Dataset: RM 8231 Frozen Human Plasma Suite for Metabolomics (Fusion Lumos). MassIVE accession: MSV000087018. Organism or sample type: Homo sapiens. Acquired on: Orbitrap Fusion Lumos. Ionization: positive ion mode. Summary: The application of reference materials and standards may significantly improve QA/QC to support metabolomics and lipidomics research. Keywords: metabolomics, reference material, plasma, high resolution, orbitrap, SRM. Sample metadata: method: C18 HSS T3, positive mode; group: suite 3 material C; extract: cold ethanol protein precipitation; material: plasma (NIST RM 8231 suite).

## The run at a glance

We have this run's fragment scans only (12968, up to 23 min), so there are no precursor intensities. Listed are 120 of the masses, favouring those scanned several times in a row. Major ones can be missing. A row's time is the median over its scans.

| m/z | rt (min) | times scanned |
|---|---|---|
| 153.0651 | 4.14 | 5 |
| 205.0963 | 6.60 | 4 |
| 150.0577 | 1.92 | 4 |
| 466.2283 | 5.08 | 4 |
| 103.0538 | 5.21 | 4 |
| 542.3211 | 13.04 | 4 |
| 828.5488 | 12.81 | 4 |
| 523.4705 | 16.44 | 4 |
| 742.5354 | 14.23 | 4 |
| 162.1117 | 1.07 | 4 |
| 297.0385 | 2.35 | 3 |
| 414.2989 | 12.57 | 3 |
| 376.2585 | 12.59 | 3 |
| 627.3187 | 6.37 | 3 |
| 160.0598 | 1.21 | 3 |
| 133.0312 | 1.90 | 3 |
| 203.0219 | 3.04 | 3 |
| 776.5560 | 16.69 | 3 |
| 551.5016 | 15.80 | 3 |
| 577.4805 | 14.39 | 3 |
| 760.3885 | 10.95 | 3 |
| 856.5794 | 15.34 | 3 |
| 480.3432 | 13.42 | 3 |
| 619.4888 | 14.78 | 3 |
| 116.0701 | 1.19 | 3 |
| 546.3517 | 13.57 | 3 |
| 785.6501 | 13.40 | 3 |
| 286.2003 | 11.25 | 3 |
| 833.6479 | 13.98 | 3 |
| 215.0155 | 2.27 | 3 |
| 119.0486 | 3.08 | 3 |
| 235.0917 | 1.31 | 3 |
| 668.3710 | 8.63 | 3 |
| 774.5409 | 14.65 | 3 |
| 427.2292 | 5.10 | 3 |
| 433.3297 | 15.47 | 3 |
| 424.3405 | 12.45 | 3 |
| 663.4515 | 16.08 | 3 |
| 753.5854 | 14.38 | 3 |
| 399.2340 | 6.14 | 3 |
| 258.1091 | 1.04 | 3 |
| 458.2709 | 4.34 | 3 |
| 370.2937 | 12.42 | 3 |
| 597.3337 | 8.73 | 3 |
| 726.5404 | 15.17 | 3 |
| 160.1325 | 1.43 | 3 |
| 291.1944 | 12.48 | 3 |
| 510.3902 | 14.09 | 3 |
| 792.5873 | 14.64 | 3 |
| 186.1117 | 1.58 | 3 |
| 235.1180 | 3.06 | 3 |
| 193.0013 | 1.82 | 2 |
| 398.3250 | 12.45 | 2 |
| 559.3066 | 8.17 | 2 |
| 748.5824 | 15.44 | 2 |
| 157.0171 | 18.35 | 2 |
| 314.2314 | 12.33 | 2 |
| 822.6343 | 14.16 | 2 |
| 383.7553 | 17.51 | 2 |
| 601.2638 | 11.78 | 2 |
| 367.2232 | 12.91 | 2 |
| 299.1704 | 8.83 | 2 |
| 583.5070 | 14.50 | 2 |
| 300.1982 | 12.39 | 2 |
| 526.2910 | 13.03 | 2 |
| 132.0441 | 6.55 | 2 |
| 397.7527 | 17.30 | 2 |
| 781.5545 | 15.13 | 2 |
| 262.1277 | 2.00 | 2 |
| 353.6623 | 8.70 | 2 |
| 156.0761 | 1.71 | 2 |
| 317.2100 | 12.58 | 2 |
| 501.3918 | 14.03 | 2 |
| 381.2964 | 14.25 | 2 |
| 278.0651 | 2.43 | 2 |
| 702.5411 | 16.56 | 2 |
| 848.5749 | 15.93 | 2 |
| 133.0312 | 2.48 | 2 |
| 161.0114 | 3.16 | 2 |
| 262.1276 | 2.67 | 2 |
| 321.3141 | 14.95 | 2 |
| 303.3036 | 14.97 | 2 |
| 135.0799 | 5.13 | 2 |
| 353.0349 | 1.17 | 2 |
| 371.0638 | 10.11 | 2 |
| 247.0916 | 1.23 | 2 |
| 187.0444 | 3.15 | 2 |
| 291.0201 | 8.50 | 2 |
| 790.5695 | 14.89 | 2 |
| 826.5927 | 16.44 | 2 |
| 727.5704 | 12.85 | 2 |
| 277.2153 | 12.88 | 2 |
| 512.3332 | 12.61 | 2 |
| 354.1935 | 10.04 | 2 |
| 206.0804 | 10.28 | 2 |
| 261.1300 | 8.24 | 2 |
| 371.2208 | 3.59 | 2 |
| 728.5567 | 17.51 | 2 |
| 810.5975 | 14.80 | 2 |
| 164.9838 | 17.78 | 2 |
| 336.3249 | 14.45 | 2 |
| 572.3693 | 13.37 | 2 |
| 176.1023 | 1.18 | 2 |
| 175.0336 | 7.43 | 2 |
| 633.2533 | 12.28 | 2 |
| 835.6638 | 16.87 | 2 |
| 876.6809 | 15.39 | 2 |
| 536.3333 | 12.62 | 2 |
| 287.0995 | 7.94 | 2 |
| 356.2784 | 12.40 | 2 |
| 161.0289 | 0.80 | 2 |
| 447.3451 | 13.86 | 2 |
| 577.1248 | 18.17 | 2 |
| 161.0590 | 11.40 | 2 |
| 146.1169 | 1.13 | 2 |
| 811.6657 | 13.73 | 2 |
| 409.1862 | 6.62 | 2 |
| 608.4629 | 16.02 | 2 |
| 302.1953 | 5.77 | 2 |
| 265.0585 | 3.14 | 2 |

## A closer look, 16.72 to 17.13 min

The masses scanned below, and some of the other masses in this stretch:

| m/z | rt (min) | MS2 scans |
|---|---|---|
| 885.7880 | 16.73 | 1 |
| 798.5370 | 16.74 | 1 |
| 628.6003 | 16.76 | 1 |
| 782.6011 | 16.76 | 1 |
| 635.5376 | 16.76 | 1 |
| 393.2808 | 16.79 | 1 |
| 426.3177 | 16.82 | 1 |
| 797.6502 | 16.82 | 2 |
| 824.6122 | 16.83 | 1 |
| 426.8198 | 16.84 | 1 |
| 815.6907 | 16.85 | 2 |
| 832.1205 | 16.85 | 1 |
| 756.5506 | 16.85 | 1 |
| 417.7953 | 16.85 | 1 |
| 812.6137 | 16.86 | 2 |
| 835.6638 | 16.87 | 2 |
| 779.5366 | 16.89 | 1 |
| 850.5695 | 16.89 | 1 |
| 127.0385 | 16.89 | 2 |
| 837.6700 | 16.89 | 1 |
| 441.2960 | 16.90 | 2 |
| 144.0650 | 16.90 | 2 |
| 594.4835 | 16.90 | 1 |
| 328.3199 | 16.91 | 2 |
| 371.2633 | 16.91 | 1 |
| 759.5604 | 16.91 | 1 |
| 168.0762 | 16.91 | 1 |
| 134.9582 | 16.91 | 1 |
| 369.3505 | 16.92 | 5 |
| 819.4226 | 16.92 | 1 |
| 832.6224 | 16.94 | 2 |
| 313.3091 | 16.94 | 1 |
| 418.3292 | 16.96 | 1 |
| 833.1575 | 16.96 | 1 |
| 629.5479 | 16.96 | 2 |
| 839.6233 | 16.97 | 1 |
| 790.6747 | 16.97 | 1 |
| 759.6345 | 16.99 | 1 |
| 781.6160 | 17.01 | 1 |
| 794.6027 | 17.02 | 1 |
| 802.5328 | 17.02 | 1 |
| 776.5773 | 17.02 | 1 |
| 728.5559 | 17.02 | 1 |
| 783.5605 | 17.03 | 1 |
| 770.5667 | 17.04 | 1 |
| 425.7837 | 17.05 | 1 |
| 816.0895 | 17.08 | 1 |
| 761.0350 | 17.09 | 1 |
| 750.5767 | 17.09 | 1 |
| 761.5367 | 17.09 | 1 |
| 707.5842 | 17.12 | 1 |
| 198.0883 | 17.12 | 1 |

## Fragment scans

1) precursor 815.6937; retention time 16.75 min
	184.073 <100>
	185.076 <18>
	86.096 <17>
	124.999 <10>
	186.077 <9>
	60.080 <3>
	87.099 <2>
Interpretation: Lipid SM 42:1;O2 (C47H95N2O6P, [M+H]+); chains and positions are not fixed.

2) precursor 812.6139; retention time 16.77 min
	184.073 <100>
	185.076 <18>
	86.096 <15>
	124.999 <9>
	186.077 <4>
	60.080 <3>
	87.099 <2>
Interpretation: Lipid: PC 38:3 (C46H86NO8P, [M+H]+).

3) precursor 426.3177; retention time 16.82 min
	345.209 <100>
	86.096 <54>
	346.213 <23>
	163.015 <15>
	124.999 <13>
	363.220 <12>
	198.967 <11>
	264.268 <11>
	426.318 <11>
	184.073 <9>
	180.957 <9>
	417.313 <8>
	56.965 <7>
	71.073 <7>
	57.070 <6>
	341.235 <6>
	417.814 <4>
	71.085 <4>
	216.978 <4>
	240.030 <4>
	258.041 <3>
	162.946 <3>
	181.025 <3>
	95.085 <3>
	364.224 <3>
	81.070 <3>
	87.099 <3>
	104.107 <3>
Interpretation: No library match. Formula: undetermined. Fragments with one fitting formula: 86.096 C5H12N+, 57.070 C4H9+.

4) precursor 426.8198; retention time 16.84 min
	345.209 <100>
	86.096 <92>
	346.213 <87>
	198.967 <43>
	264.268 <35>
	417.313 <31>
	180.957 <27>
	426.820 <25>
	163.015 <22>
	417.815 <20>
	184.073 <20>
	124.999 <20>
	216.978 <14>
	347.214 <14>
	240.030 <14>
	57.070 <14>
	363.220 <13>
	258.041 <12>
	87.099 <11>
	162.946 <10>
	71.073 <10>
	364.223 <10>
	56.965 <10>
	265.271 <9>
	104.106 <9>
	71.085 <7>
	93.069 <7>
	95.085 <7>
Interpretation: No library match. Formula: undetermined. Fragments with one fitting formula: 104.106 C5H14NO+, 93.069 C7H9+, 86.096 C5H12N+, 71.085 C5H11+, 57.070 C4H9+.

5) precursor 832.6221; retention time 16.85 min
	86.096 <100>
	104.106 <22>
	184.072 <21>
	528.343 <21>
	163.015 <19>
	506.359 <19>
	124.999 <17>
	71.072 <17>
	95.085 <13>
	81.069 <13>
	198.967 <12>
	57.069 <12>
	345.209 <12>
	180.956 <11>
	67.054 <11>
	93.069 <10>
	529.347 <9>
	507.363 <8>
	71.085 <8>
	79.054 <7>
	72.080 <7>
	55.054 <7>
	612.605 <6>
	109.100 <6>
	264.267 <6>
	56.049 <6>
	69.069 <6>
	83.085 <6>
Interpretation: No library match. Formula: undetermined. Fragments with one fitting formula: 104.106 C5H14NO+, 95.085 C7H11+, 86.096 C5H12N+, 81.069 C6H9+, 57.069 C4H9+. Possible markers: 104.106 (choline).

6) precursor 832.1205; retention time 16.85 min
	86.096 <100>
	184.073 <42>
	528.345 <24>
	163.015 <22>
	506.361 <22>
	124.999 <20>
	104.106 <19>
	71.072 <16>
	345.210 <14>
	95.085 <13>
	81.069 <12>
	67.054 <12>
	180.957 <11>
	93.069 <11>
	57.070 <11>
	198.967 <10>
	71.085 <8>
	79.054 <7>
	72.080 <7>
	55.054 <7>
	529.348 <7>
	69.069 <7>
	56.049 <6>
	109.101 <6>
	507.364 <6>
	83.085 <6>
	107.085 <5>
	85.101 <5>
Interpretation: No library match. Formula: undetermined. Fragments with one fitting formula: 104.106 C5H14NO+, 95.085 C7H11+, 86.096 C5H12N+, 81.069 C6H9+, 67.054 C5H7+. Possible markers: 104.106 (choline).

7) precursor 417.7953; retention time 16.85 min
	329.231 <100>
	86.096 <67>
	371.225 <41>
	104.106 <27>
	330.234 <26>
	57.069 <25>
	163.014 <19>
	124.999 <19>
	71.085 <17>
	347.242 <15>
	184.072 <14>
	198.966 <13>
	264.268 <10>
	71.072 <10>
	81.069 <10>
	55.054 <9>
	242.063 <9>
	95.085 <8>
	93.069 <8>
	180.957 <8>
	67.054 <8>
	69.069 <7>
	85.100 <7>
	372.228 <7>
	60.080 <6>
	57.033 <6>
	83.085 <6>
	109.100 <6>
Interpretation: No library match. Formula: undetermined. Fragments with one fitting formula: 104.106 C5H14NO+, 86.096 C5H12N+, 81.069 C6H9+, 71.085 C5H11+, 57.069 C4H9+. Possible markers: 104.106 (choline).

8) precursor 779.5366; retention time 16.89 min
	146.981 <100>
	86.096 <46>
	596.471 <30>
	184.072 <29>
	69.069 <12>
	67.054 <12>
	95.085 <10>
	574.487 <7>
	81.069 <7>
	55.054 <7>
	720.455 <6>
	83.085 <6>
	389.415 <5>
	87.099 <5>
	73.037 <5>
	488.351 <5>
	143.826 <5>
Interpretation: Probably PC 34:3, C42H78NO8P, as [M+Na]+. What was isolated is the M+1 isotope of that ion.

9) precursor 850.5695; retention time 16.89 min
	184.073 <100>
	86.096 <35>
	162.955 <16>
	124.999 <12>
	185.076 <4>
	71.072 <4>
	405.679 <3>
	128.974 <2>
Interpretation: Elutes with scan 2, and the two masses fit one molecule, C46H86NO8P, as [M+H]+ there and [M+K]+ here. That would make the ion C46H86KNO8P+.

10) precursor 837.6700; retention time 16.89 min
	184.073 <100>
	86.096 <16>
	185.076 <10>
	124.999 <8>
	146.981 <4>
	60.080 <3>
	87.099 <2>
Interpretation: Comes out with scan 1, and together they fit one molecule, C47H95N2O6P, as [M+H]+ there and [M+Na]+ here. Without that clue: Tentative composition C47H93N2NaO6P+. What was isolated is the M+2 isotope of that ion.

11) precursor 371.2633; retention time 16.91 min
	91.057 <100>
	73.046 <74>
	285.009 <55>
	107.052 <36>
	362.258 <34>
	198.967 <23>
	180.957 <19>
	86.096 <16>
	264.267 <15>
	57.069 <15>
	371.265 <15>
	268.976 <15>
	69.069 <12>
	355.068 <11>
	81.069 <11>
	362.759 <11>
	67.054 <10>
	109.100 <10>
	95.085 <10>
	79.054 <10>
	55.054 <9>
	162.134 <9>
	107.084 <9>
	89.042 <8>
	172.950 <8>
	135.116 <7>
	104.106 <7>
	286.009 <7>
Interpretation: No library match. Formula: undetermined. Fragments with one fitting formula: 86.096 C5H12N+, 81.069 C6H9+, 69.069 C5H9+, 67.054 C5H7+, 57.069 C4H9+.

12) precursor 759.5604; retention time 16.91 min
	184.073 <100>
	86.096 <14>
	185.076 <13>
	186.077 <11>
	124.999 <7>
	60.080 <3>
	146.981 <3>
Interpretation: Tentative composition C39H81N2NaO8P+. Another ion of the same compound would help confirm this.

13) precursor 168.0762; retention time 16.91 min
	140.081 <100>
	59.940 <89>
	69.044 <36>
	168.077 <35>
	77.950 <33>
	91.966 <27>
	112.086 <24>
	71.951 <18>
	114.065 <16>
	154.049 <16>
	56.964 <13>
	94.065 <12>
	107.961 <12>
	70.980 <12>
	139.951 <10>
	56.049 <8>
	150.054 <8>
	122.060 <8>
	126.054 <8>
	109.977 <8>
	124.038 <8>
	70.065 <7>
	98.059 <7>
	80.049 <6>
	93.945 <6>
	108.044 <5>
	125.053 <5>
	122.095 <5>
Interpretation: Tentative composition C7H10N3O2+. This scan alone may not settle the call.

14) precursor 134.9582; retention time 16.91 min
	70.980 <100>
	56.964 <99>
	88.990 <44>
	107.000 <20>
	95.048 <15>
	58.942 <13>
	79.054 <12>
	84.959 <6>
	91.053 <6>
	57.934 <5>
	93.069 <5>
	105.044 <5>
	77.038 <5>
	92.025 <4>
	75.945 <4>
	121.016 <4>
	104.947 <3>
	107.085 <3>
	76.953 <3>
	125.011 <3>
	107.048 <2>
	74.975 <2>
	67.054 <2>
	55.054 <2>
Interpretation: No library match. Formula: undetermined.

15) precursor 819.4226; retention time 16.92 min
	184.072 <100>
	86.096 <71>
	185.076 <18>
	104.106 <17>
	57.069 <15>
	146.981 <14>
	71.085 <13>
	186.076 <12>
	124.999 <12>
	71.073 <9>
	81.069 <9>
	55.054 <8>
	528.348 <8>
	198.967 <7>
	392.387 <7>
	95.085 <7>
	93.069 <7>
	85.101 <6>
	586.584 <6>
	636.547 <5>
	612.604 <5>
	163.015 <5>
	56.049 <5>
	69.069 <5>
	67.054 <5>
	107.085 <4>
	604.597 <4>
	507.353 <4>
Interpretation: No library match. Formula: undetermined. Fragments with one fitting formula: 104.106 C5H14NO+, 86.096 C5H12N+, 81.069 C6H9+, 71.085 C5H11+, 57.069 C4H9+. Possible markers: 104.106 (choline).

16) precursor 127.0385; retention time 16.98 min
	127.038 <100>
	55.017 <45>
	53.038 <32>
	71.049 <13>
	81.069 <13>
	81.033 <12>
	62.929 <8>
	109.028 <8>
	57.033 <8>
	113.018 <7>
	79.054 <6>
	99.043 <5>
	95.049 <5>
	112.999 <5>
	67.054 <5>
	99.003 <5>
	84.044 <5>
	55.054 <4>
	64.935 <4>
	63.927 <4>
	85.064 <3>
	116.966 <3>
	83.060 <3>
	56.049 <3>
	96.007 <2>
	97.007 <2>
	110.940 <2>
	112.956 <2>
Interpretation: Ion formula C6H7O3+; adduct and structure open.

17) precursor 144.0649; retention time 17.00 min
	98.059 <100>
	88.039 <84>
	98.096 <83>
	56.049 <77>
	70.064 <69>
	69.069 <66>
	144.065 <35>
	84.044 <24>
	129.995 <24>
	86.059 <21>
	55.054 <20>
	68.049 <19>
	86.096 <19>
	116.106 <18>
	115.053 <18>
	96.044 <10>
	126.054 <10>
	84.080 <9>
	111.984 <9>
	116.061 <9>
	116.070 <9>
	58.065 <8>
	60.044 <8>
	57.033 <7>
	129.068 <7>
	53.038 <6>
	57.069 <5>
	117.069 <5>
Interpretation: Ion formula C6H10NO3+; adduct and structure open.

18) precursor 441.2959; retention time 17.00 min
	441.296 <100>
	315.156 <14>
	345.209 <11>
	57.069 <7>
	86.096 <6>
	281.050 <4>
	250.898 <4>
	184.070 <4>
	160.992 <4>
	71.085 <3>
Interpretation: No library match. Formula: undetermined. Fragments with one fitting formula: 86.096 C5H12N+, 71.085 C5H11+, 57.069 C4H9+. Possible markers: 86.096 (leucine or isoleucine immonium).

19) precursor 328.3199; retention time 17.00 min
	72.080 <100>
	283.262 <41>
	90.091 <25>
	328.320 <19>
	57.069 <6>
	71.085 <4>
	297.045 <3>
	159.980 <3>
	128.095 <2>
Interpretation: C20H42NO2+; most likely C20H41NO2 as [M+H]+. No structure assigned. Class: Fatty Acyls.
Structure candidates for C20H41NO2 [M+H]+, most likely first:
2-(dimethylamino)ethyl hexadecanoate, CCCCCCCCCCCCCCCC(=O)OCCN(C)C, p=0.16
1-(dimethylamino)ethyl hexadecanoate, CCCCCCCCCCCCCCCC(=O)OC(C)N(C)C, p=0.09
other, p=0.75

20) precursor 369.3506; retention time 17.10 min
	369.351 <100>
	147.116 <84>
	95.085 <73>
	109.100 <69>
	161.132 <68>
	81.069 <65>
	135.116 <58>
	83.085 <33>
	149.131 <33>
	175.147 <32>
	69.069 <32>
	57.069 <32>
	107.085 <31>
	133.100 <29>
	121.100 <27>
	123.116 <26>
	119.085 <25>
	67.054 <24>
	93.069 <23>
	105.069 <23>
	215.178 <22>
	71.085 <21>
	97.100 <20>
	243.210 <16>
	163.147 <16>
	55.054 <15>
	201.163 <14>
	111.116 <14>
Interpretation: Ion formula C27H45+; adduct and structure open. Class: Steroids and steroid derivatives.

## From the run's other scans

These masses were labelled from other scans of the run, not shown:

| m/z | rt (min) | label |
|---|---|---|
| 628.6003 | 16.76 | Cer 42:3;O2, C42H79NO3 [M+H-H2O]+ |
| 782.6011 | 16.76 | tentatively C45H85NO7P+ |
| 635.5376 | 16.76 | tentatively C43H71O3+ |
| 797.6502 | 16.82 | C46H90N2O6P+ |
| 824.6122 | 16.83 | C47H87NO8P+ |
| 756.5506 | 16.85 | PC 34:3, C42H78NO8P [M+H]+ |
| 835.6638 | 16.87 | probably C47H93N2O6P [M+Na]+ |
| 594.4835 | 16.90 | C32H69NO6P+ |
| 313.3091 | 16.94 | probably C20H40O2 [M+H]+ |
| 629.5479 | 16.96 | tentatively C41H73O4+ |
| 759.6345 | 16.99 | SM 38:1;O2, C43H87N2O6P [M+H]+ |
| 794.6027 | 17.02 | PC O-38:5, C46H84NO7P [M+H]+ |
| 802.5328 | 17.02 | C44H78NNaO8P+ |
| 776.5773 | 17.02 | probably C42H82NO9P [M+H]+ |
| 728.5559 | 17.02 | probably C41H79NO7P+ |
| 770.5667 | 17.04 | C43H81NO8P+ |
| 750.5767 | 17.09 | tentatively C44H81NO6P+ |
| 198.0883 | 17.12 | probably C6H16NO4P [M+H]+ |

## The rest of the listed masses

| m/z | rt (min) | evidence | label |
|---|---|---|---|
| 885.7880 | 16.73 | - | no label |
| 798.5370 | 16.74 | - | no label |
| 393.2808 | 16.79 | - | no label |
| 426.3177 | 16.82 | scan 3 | no label |
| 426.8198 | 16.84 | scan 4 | no label |
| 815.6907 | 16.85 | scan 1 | SM 42:1;O2, C47H95N2O6P [M+H]+ |
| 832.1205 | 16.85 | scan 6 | no label |
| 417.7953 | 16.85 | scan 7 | no label |
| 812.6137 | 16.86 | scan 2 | PC 38:3, C46H86NO8P [M+H]+ |
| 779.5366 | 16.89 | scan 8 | perhaps an isotope peak of C42H78NNaO8P+ |
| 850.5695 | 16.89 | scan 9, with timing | probably [M+K]+ of the molecule that gives 812.6137 (PC 38:3) |
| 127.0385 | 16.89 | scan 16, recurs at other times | C6H7O3+ (perhaps background, or a peak's tail) |
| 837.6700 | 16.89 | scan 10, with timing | probably [M+Na]+ of the molecule that gives 815.6907 (SM 42:1;O2) |
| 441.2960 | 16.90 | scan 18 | no label |
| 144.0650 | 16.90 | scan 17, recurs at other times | C6H10NO3+ (perhaps background, or a peak's tail) |
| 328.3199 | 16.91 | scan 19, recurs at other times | probably C20H41NO2 [M+H]+ (perhaps background, or a peak's tail) |
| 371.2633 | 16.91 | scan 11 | no label |
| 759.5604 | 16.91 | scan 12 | tentatively C39H81N2NaO8P+ |
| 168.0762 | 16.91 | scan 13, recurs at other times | tentatively C7H10N3O2+ (perhaps background, or a peak's tail) |
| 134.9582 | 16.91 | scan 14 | no label |
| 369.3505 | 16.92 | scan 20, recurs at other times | C27H45+ (perhaps background, or a peak's tail) |
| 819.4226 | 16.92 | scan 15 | no label |
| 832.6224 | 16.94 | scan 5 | no label |
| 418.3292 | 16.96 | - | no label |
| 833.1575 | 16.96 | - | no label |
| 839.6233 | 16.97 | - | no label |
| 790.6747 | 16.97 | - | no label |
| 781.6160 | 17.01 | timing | probably [M+Na]+ of the molecule that gives 759.6345 (SM 38:1;O2) |
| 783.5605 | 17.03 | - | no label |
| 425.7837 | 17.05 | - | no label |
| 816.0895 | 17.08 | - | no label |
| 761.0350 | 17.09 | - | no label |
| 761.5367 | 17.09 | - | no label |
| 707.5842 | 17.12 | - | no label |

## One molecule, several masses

- At 16.85 min, 2 masses probably come from one molecule, SM 42:1;O2 (C47H95N2O6P): 815.6907 [M+H]+ and 837.6700 [M+Na]+.
- At 16.86 min, 2 masses probably come from one molecule, PC 38:3 (C46H86NO8P): 812.6137 [M+H]+ and 850.5695 [M+K]+.
- At 16.99 min, 2 masses probably come from one molecule, SM 38:1;O2 (C43H87N2O6P): 759.6345 [M+H]+ and 781.6160 [M+Na]+.